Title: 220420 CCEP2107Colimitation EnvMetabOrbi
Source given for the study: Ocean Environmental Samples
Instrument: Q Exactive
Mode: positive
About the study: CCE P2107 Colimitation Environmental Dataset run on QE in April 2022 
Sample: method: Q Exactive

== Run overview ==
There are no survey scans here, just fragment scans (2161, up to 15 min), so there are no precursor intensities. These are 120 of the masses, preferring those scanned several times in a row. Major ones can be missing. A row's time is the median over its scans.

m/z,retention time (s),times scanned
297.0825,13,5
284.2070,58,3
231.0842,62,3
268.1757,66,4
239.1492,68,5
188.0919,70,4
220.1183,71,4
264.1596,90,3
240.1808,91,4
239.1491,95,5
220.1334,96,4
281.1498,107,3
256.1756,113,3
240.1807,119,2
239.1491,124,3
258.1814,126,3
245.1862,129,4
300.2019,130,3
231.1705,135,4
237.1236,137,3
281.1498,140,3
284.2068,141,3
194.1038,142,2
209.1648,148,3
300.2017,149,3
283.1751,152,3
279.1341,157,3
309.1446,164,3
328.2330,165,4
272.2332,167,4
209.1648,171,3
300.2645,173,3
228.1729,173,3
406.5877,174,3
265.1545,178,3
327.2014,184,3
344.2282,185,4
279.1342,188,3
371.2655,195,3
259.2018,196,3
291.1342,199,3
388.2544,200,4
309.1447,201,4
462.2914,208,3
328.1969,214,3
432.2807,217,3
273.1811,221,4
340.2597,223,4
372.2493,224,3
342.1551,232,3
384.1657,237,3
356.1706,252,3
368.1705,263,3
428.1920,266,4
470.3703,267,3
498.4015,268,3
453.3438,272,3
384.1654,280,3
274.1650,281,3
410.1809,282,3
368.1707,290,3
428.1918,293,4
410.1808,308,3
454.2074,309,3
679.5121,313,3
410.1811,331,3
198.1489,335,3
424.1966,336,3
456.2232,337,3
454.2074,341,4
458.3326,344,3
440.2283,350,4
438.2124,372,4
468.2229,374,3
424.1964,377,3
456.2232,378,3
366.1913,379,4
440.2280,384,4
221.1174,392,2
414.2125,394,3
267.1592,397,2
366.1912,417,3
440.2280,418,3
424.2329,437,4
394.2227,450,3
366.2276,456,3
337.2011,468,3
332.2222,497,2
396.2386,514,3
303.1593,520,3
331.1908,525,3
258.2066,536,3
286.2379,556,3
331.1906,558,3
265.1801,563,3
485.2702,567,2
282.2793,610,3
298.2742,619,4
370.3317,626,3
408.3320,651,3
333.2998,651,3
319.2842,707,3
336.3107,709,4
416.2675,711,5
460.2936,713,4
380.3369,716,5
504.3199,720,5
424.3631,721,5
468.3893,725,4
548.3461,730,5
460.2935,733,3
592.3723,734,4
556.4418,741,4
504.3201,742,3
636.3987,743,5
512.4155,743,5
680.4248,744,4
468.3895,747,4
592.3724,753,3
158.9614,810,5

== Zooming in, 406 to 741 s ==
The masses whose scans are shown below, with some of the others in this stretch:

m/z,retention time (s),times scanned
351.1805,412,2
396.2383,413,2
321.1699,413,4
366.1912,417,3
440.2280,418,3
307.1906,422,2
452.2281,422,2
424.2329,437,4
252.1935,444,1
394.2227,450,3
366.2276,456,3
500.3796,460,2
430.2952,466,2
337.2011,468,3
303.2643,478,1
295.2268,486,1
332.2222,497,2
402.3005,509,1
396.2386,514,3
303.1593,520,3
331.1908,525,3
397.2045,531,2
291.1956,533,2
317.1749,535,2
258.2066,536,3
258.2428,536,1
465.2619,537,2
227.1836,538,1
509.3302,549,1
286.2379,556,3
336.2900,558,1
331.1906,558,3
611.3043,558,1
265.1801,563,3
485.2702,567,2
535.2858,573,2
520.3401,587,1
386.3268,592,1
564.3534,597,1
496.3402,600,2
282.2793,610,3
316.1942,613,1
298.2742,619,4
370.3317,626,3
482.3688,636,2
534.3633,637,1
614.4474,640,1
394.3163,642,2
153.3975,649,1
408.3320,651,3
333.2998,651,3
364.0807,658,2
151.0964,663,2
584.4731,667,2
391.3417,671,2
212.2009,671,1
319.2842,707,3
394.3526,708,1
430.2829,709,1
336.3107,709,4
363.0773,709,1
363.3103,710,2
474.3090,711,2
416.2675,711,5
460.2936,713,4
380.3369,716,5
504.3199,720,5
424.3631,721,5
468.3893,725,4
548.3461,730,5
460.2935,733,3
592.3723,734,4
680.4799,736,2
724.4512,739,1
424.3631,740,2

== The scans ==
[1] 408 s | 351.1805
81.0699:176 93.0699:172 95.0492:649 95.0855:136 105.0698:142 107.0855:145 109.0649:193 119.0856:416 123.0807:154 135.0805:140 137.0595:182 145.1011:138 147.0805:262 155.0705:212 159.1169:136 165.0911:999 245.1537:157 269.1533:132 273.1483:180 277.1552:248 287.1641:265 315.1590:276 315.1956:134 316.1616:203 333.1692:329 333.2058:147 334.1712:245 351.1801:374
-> Ion formula C19H27O6+; adduct and structure open. (p = 1.00).
Assigned peaks:
  351.1801: C19H27O6+ precursor
  333.1692: C19H25O5+ (H2O lost)
  315.1590: C19H23O4+ (2 H2O lost)
  287.1641: C18H23O3+ (CH2O2 + H2O lost)
  273.1483: C17H21O3+ (C2H6O3 lost)
  269.1533: C18H21O2+
  245.1537: C16H21O2+
  165.0911: C10H13O2+
  159.1169: C12H15+
  155.0705: C8H11O3+
  147.0805: C10H11O+
  145.1011: C11H13+
  137.0595: C8H9O2+
  135.0805: C9H11O+
  123.0807: C8H11O+
  119.0856: C9H11+
  109.0649: C7H9O+
  107.0855: C8H11+
  105.0698: C8H9+
  95.0855: C7H11+
  95.0492: C6H7O+
  93.0699: C7H9+
  81.0699: C6H9+

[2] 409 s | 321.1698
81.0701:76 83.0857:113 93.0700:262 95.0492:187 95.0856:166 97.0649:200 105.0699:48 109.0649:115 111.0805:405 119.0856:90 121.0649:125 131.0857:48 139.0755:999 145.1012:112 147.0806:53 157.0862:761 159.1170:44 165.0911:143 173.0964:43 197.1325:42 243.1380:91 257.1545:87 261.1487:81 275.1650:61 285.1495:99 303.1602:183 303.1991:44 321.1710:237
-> Ion formula C18H25O5+; adduct and structure open. (p = 1.00).
Assigned peaks:
  321.1710: C18H25O5+ precursor
  303.1602: C18H23O4+ (H2O lost)
  285.1495: C18H21O3+ (2 H2O lost)
  275.1650: C17H23O3+ (CH2O2 lost)
  261.1487: C16H21O3+ (C2H4O2 lost)
  257.1545: C17H21O2+ (CH2O2 + H2O lost)
  243.1380: C16H19O2+ (C2H6O3 lost)
  197.1325: C15H17+
  173.0964: C12H13O+
  165.0911: C10H13O2+
  159.1170: C12H15+
  157.0862: C8H13O3+
  147.0806: C10H11O+
  145.1012: C11H13+
  139.0755: C8H11O2+
  131.0857: C10H11+
  121.0649: C8H9O+
  119.0856: C9H11+
  111.0805: C7H11O+
  109.0649: C7H9O+
  105.0699: C8H9+
  97.0649: C6H9O+
  95.0856: C7H11+
  95.0492: C6H7O+
  93.0700: C7H9+
  83.0857: C6H11+
  81.0701: C6H9+

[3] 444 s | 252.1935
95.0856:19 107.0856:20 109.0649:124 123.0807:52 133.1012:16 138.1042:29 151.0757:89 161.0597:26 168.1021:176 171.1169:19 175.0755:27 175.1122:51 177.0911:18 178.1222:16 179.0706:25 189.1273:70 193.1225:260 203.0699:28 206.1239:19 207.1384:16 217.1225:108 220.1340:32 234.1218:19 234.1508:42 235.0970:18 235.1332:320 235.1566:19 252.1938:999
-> Ion formula C13H27NNaO2+; adduct and structure open. Another ion of the same compound would help confirm this.

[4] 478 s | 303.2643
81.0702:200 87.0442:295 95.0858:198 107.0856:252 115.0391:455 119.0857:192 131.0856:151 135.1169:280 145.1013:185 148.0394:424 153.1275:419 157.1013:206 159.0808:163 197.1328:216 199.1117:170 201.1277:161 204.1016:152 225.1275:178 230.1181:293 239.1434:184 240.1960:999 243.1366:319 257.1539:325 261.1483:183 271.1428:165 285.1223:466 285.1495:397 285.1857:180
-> Ion formula C16H35N2O3+; adduct and structure open. Another ion of the same compound would help confirm this.

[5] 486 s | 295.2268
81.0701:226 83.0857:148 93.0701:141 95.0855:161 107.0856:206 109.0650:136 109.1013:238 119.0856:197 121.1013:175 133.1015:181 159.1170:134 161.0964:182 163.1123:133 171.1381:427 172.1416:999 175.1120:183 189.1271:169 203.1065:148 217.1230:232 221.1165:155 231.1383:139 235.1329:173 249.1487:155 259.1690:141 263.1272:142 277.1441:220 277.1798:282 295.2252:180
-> Tentative composition C18H31O3+. (p = 0.81).
Assigned peaks:
  295.2252: C18H31O3+ precursor
  171.1381: C10H19O2+
  163.1123: C11H15O+
  161.0964: C11H13O+
  159.1170: C12H15+
  133.1015: C10H13+
  121.1013: C9H13+
  119.0856: C9H11+
  109.1013: C8H13+
  109.0650: C7H9O+
  107.0856: C8H11+
  95.0855: C7H11+
  93.0701: C7H9+
  83.0857: C6H11+
  81.0701: C6H9+
Ranked candidates for C18H30O3 [M+H]+:
  20% juvenile hormone I, CCC(=CCCC(C)=CC(=O)OC)CCC1OC1(C)CC
  80% none of these

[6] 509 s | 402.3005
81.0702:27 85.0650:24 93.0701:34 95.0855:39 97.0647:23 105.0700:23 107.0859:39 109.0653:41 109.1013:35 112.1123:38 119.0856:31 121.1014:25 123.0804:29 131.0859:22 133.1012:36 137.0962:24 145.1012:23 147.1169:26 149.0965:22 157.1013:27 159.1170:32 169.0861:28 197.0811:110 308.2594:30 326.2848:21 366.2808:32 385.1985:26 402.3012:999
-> Tentative composition C25H40NO3+. (p = 0.54).
Assigned peaks:
  402.3012: C25H40NO3+ precursor
  326.2848: C23H36N+ (C2H4O3 lost)
  308.2594: C19H34NO2+ (C6H6O lost)
  169.0861: C9H13O3+
  159.1170: C12H15+
  157.1013: C12H13+
  149.0965: C10H13O+
  147.1169: C11H15+
  145.1012: C11H13+
  137.0962: C9H13O+
  133.1012: C10H13+
  131.0859: C10H11+
  123.0804: C8H11O+
  121.1014: C9H13+
  119.0856: C9H11+
  112.1123: C7H14N+
  109.1013: C8H13+
  109.0653: C7H9O+
  107.0859: C8H11+
  105.0700: C8H9+
  97.0647: C6H9O+
  95.0855: C7H11+
  93.0701: C7H9+
  85.0650: C5H9O+
  81.0702: C6H9+

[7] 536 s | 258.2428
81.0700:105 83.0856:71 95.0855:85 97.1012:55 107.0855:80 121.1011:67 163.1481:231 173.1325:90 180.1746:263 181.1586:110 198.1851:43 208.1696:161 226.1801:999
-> Ion formula C15H32NO2+; adduct and structure open. Some main peaks are unassigned, so the spectrum may be mixed.

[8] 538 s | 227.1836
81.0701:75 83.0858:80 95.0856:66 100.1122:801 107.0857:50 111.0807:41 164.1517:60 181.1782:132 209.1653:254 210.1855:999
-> Ion formula C13H24NO2+; adduct and structure open. The selected precursor is its M+1 isotope peak.

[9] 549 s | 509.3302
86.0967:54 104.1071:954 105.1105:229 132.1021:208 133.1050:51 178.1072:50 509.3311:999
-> [M+H]+ of C28H45NO7; a weak lead is CCC=CCC=CCC=CCC=CCC=CCC(=O)OCC(O)COC(OCC[N+](C)(C)C)C(=O)[O-] or something close to it. The selected precursor is its M+1 isotope peak. (p = 0.64)

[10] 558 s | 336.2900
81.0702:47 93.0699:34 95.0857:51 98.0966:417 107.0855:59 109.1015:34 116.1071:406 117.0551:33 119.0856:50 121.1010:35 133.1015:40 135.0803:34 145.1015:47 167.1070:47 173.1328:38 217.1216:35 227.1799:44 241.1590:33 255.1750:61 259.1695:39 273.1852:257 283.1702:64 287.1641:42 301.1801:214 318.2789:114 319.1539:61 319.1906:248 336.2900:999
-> Ion C21H38NO2+, likely [M+H]+ of C21H37NO2; structure open. (p = 0.89).
Assigned peaks:
  336.2900: C21H38NO2+ precursor
  318.2789: C21H36NO+ (H2O lost)
  173.1328: C13H17+
  167.1070: C10H15O2+
  145.1015: C11H13+
  135.0803: C9H11O+
  133.1015: C10H13+
  121.1010: C9H13+
  119.0856: C9H11+
  116.1071: C6H14NO+
  109.1015: C8H13+
  107.0855: C8H11+
  98.0966: C6H12N+
  95.0857: C7H11+
  93.0699: C7H9+
  81.0702: C6H9+

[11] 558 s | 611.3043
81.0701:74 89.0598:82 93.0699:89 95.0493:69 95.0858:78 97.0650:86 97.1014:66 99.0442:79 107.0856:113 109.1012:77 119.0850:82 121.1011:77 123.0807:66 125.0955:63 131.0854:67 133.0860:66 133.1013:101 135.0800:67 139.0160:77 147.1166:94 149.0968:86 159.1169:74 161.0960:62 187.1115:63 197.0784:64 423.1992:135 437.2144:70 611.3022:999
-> Tentative composition C29H48NaO12+.
Assigned peaks:
  611.3022: C29H48NaO12+ precursor
  437.2144: C21H34NaO8+
  423.1992: C20H32NaO8+
  197.0784: C8H14NaO4+
  187.1115: C13H15O+
  161.0960: C11H13O+
  159.1169: C12H15+
  149.0968: C10H13O+
  147.1166: C11H15+
  135.0800: C9H11O+
  133.1013: C10H13+
  133.0860: C6H13O3+
  131.0854: C10H11+
  125.0955: C8H13O+
  123.0807: C8H11O+
  121.1011: C9H13+
  119.0850: C9H11+
  109.1012: C8H13+
  107.0856: C8H11+
  99.0442: C5H7O2+
  97.1014: C7H13+
  97.0650: C6H9O+
  95.0858: C7H11+
  95.0493: C6H7O+
  93.0699: C7H9+
  89.0598: C4H9O2+
  81.0701: C6H9+

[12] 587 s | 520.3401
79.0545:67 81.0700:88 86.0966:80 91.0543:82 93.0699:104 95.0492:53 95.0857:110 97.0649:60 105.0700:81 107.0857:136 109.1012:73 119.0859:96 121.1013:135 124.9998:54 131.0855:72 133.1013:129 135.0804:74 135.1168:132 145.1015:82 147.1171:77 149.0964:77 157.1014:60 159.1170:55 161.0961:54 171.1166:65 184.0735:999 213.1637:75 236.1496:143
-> A weak lead: LPC 18:2, C26H50NO7P, [M+H]+. (p = 0.57).
Assigned peaks:
  213.1637: C16H21+
  184.0735: C5H15NO4P+
  171.1166: C13H15+
  161.0961: C11H13O+
  159.1170: C12H15+
  157.1014: C12H13+
  149.0964: C10H13O+
  147.1171: C11H15+
  145.1015: C11H13+
  135.1168: C10H15+
  135.0804: C9H11O+
  133.1013: C10H13+
  131.0855: C10H11+
  124.9998: C2H6O4P+
  121.1013: C9H13+
  119.0859: C9H11+
  109.1012: C8H13+
  107.0857: C8H11+
  105.0700: C8H9+
  97.0649: C6H9O+
  95.0857: C7H11+
  95.0492: C6H7O+
  93.0699: C7H9+
  91.0543: C7H7+
  86.0966: C5H12N+
  81.0700: C6H9+
  79.0545: C6H7+

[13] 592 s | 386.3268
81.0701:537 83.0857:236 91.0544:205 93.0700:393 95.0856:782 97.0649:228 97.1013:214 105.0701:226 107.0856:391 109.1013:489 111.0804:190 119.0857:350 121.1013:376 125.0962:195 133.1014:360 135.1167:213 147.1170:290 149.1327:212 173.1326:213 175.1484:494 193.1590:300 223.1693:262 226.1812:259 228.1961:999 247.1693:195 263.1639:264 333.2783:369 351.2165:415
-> Tentative composition C22H44NO4+. (p = 0.75).
Assigned peaks:
  333.2783: C22H37O2+ (2 H2O + NH3 lost)
  228.1961: C13H26NO2+
  226.1812: C13H24NO2+
  193.1590: C13H21O+
  175.1484: C13H19+
  173.1326: C13H17+
  149.1327: C11H17+
  147.1170: C11H15+
  135.1167: C10H15+
  133.1014: C10H13+
  125.0962: C8H13O+
  121.1013: C9H13+
  119.0857: C9H11+
  111.0804: C7H11O+
  109.1013: C8H13+
  107.0856: C8H11+
  105.0701: C8H9+
  97.1013: C7H13+
  97.0649: C6H9O+
  95.0856: C7H11+
  93.0700: C7H9+
  91.0544: C7H7+
  83.0857: C6H11+
  81.0701: C6H9+

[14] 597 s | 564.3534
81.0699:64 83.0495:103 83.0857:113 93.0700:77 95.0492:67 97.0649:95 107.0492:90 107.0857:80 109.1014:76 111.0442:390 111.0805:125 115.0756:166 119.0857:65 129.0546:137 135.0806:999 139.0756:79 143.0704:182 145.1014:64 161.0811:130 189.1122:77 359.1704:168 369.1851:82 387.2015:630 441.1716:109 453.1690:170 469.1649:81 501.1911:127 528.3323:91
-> Tentative composition C31H50NO8+. (p = 0.80).
Assigned peaks:
  528.3323: C31H46NO6+ (2 H2O lost)
  387.2015: C19H31O8+
  359.1704: C17H27O8+
  189.1122: C9H17O4+
  161.0811: C7H13O4+
  145.1014: C11H13+
  143.0704: C7H11O3+
  139.0756: C8H11O2+
  135.0806: C9H11O+
  129.0546: C6H9O3+
  119.0857: C9H11+
  115.0756: C6H11O2+
  111.0805: C7H11O+
  111.0442: C6H7O2+
  109.1014: C8H13+
  107.0857: C8H11+
  107.0492: C7H7O+
  97.0649: C6H9O+
  95.0492: C6H7O+
  93.0700: C7H9+
  83.0857: C6H11+
  83.0495: C5H7O+
  81.0699: C6H9+

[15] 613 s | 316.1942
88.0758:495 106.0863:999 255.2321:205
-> Tentative formulas, best first: C16H30NO3S+, score 0.65. The first would be C16H29NO3S as [M+H]+. Assuming C16H30NO3S+: peaks explained: 106.0863 C4H12NO2+, 88.0758 C4H10NO+.

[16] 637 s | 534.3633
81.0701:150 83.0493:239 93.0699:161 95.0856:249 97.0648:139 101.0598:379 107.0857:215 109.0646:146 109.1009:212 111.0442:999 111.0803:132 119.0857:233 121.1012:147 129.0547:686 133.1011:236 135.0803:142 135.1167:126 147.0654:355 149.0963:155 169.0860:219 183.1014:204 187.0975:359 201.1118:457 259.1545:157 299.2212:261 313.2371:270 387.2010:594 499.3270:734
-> Ion C27H52NO9+, likely [M+NH4]+ of C27H48O9; structure open. (p = 0.88).
Assigned peaks:
  499.3270: C27H47O8+ (H2O + NH3 lost)
  313.2371: C18H33O4+
  299.2212: C17H31O4+
  259.1545: C13H23O5+
  201.1118: C10H17O4+
  187.0975: C9H15O4+
  183.1014: C10H15O3+
  169.0860: C9H13O3+
  149.0963: C10H13O+
  147.0654: C6H11O4+
  135.1167: C10H15+
  135.0803: C9H11O+
  133.1011: C10H13+
  129.0547: C6H9O3+
  121.1012: C9H13+
  119.0857: C9H11+
  111.0803: C7H11O+
  111.0442: C6H7O2+
  109.1009: C8H13+
  109.0646: C7H9O+
  107.0857: C8H11+
  101.0598: C5H9O2+
  97.0648: C6H9O+
  95.0856: C7H11+
  93.0699: C7H9+
  83.0493: C5H7O+
  81.0701: C6H9+

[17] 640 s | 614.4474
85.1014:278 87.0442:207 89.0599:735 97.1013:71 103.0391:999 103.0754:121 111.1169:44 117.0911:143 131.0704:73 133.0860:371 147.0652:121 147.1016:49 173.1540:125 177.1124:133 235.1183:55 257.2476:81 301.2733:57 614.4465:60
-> [M+NH4]+ of C30H60O11; a weak lead is CCCCCCCCCCCCOCCOCCOCCOCCOCCOCCOCCOCCOCC(=O)O or something close to it. (p = 0.67).
Assigned peaks:
  614.4465: C30H64NO11+ precursor
  301.2733: C18H37O3+
  257.2476: C16H33O2+
  235.1183: C10H19O6+
  177.1124: C8H17O4+
  173.1540: C10H21O2+
  147.1016: C7H15O3+
  147.0652: C6H11O4+
  133.0860: C6H13O3+
  131.0704: C6H11O3+
  117.0911: C6H13O2+
  111.1169: C8H15+
  103.0754: C5H11O2+
  103.0391: C4H7O3+
  97.1013: C7H13+
  89.0599: C4H9O2+
  87.0442: C4H7O2+
  85.1014: C6H13+

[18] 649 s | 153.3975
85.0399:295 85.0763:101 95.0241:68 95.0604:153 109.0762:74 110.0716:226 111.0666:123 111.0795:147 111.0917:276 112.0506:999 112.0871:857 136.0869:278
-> No confident match or formula.

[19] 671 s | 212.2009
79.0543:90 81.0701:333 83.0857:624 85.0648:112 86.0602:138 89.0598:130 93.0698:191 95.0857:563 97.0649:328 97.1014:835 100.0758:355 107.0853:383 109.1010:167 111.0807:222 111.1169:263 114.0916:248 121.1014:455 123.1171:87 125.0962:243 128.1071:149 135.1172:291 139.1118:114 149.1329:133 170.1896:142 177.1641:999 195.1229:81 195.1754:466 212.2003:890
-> Ion formula C13H26NO+; adduct and structure open. (p = 0.99).
Assigned peaks:
  212.2003: C13H26NO+ precursor
  195.1754: C13H23O+ (NH3 lost)
  177.1641: C13H21+ (H2O + NH3 lost)
  170.1896: C11H24N+ (C2H2O lost)
  149.1329: C11H17+
  139.1118: C9H15O+ (C4H11N lost)
  135.1172: C10H15+
  128.1071: C7H14NO+ (C6H12 lost)
  125.0962: C8H13O+ (C5H13N lost)
  123.1171: C9H15+ (C4H11NO lost)
  114.0916: C6H12NO+ (C7H14 lost)
  111.1169: C8H15+
  111.0807: C7H11O+
  109.1010: C8H13+
  107.0853: C8H11+
  100.0758: C5H10NO+
  97.1014: C7H13+
  97.0649: C6H9O+
  95.0857: C7H11+
  93.0698: C7H9+
  86.0602: C4H8NO+
  85.0648: C5H9O+
  83.0857: C6H11+
  81.0701: C6H9+
  79.0543: C6H7+

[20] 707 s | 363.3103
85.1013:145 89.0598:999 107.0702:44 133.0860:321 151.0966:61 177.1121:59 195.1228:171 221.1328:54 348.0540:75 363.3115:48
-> [M+H]+ of C20H42O5; a weak lead is 3,6,9,12-Tetraoxatetracosan-1-ol, CCCCCCCCCCCCOCCOCCOCCOCCO or something close to it. (p = 0.56).
Assigned peaks:
  363.3115: C20H43O5+ precursor
  195.1228: C8H19O5+
  151.0966: C6H15O4+
  107.0702: C4H11O3+
  85.1013: C6H13+
Ranked candidates for C20H42O5 [M+H]+:
  29% 3,6,9,12-Tetraoxatetracosan-1-ol, CCCCCCCCCCCCOCCOCCOCCOCCO
  3% 2-[2-[2-[2-(3-methylundecoxy)ethoxy]ethoxy]ethoxy]ethanol, CCCCCCCCC(C)CCOCCOCCOCCOCCO
  68% none of these

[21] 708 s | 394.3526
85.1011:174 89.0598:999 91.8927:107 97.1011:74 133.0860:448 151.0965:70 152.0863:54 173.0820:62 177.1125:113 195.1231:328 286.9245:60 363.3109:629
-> Tentative composition C21H48NO5+. The call may need more than this one scan. (p = 0.70).
Assigned peaks:
  363.3109: C20H43O5+ (CH5N lost)
  195.1231: C8H19O5+
  151.0965: C6H15O4+
  97.1011: C7H13+
  85.1011: C6H13+
Ranked candidates for C21H44O5 [M+NH4]+:
  10% 2-[2-[2-(2-tridecoxyethoxy)ethoxy]ethoxy]ethanol, CCCCCCCCCCCCCOCCOCCOCCOCCO
  90% none of these

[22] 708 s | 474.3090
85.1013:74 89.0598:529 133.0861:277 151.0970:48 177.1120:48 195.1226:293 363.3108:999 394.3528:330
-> Precursor loses SO3 to 394.3528. Small ions: 133.0861 C6H13O3+, 89.0598 C4H9O2+, 85.1013 C6H13+. Commonly read as 133.0861 (polyethylene glycol unit), 89.0598 (polyethylene glycol unit), though other structures fit.

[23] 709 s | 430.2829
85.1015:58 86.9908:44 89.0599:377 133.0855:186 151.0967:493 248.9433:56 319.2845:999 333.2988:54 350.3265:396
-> Precursor loses SO3 to 350.3265. Small ions: 151.0967 C6H15O4+, 89.0599 C4H9O2+, 85.1015 C6H13+. Commonly read as 89.0599 (polyethylene glycol unit), though other structures fit.

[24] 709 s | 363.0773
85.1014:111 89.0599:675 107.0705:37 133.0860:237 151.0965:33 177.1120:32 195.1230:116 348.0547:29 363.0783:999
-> Tentative formulas, best first: C10H19O14+, score 0.88. The first would be C10H18O14 as [M+H]+. Assuming C10H19O14+: assigned ions: 151.0965 C6H15O4+, 133.0860 C6H13O3+, 107.0705 C4H11O3+, 89.0599 C4H9O2+, 85.1014 C6H13+.

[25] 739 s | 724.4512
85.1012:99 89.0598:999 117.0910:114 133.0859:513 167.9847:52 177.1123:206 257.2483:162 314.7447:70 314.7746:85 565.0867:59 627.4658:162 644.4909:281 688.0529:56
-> [M+NH4]+ of C32H66O14S; a weak lead is CCCCCCCCCCCCOCCOCCOCCOCCOCCOCCOCCOCCOCCOCCOS(=O)(=O)O or something close to it. (p = 0.65).
Assigned peaks:
  257.2483: C16H33O2+
  177.1123: C8H17O4+
  133.0859: C6H13O3+
  117.0910: C6H13O2+
  89.0598: C4H9O2+
  85.1012: C6H13+

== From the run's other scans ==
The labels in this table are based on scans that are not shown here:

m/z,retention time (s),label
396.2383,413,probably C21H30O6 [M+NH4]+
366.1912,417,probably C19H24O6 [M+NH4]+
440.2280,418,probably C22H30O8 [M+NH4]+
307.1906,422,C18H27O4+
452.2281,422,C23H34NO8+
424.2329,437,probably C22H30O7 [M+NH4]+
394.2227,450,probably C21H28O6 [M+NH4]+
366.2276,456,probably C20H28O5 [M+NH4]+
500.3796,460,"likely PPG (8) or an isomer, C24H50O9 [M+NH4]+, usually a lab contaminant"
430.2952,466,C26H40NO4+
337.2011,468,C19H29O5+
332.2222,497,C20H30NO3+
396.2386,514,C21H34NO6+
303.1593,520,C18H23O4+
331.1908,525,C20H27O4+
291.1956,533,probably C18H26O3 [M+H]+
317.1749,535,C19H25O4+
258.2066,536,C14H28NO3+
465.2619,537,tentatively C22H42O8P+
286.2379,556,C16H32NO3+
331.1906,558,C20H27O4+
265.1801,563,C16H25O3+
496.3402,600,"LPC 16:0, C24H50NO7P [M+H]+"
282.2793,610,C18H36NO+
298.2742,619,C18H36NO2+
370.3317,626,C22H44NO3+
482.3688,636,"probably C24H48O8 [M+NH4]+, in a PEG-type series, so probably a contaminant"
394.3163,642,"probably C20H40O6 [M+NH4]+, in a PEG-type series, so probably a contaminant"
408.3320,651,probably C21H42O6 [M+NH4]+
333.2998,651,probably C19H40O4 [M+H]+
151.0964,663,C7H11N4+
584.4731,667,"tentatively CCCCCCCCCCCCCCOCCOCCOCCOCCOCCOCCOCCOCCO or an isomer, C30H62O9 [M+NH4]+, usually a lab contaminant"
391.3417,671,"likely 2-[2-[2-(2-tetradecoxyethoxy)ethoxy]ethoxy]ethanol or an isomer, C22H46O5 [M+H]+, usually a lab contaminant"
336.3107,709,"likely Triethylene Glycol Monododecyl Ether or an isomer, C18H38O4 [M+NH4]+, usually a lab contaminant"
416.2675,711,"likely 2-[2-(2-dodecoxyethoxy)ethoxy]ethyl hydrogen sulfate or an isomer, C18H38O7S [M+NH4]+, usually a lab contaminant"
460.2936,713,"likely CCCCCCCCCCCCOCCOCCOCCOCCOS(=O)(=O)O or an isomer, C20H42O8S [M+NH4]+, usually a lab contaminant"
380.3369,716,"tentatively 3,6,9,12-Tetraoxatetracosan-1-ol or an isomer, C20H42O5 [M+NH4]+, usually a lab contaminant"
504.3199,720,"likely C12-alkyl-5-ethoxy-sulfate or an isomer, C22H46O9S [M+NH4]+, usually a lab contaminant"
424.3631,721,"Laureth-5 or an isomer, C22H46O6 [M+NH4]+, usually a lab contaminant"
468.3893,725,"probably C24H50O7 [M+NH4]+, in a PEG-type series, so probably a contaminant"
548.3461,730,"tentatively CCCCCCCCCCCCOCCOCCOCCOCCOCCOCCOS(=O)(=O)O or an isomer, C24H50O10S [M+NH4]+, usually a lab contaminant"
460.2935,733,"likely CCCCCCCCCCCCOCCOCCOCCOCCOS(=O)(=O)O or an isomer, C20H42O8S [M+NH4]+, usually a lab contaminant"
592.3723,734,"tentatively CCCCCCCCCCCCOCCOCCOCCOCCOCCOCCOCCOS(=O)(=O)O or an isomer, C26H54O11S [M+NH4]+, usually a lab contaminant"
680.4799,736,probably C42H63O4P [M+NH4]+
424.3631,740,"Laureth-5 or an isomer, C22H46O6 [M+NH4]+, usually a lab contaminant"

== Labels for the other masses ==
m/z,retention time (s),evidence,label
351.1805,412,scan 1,C19H27O6+
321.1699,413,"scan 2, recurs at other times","C18H25O5+ (perhaps background, or a peak's tail)"
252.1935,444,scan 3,probably C13H27NNaO2+
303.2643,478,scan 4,probably C16H35N2O3+
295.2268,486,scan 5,tentatively C18H31O3+
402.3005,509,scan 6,tentatively C25H40NO3+
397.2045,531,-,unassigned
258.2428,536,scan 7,probably C15H32NO2+ (the spectrum may be mixed)
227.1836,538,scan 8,perhaps an isotope peak of C13H24NO2+
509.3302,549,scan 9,perhaps an isotope peak of C28H46NO7+
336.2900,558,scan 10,probably C21H37NO2 [M+H]+
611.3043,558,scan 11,tentatively C29H48NaO12+
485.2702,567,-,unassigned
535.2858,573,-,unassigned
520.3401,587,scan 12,"tentatively LPC 18:2, C26H50NO7P [M+H]+"
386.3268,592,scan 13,tentatively C22H44NO4+
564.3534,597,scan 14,tentatively C31H50NO8+
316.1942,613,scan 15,unassigned
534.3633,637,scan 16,probably C27H48O9 [M+NH4]+
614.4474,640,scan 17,"tentatively CCCCCCCCCCCCOCCOCCOCCOCCOCCOCCOCCOCCOCC(=O)O or an isomer, C30H60O11 [M+NH4]+, usually a lab contaminant"
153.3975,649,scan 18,unassigned
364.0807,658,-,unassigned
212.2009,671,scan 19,C13H26NO+
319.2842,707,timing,"probably [M+H]+ of the molecule that gives 336.3107 (likely Triethylene Glycol Monododecyl Ether or an isomer), usually a lab contaminant"
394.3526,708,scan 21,tentatively C21H48NO5+
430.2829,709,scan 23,unassigned
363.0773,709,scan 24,unassigned
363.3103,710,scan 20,"tentatively 3,6,9,12-Tetraoxatetracosan-1-ol or an isomer, C20H42O5 [M+H]+, usually a lab contaminant"
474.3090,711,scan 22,unassigned
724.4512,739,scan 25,"tentatively CCCCCCCCCCCCOCCOCCOCCOCCOCCOCCOCCOCCOCCOCCOS(=O)(=O)O or an isomer, C32H66O14S [M+NH4]+, usually a lab contaminant"

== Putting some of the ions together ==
- At 709 s, 2 masses probably come from one molecule, likely Triethylene Glycol Monododecyl Ether or an isomer (C18H38O4), usually a lab contaminant: 336.3107 [M+NH4]+ and 319.2842 [M+H]+.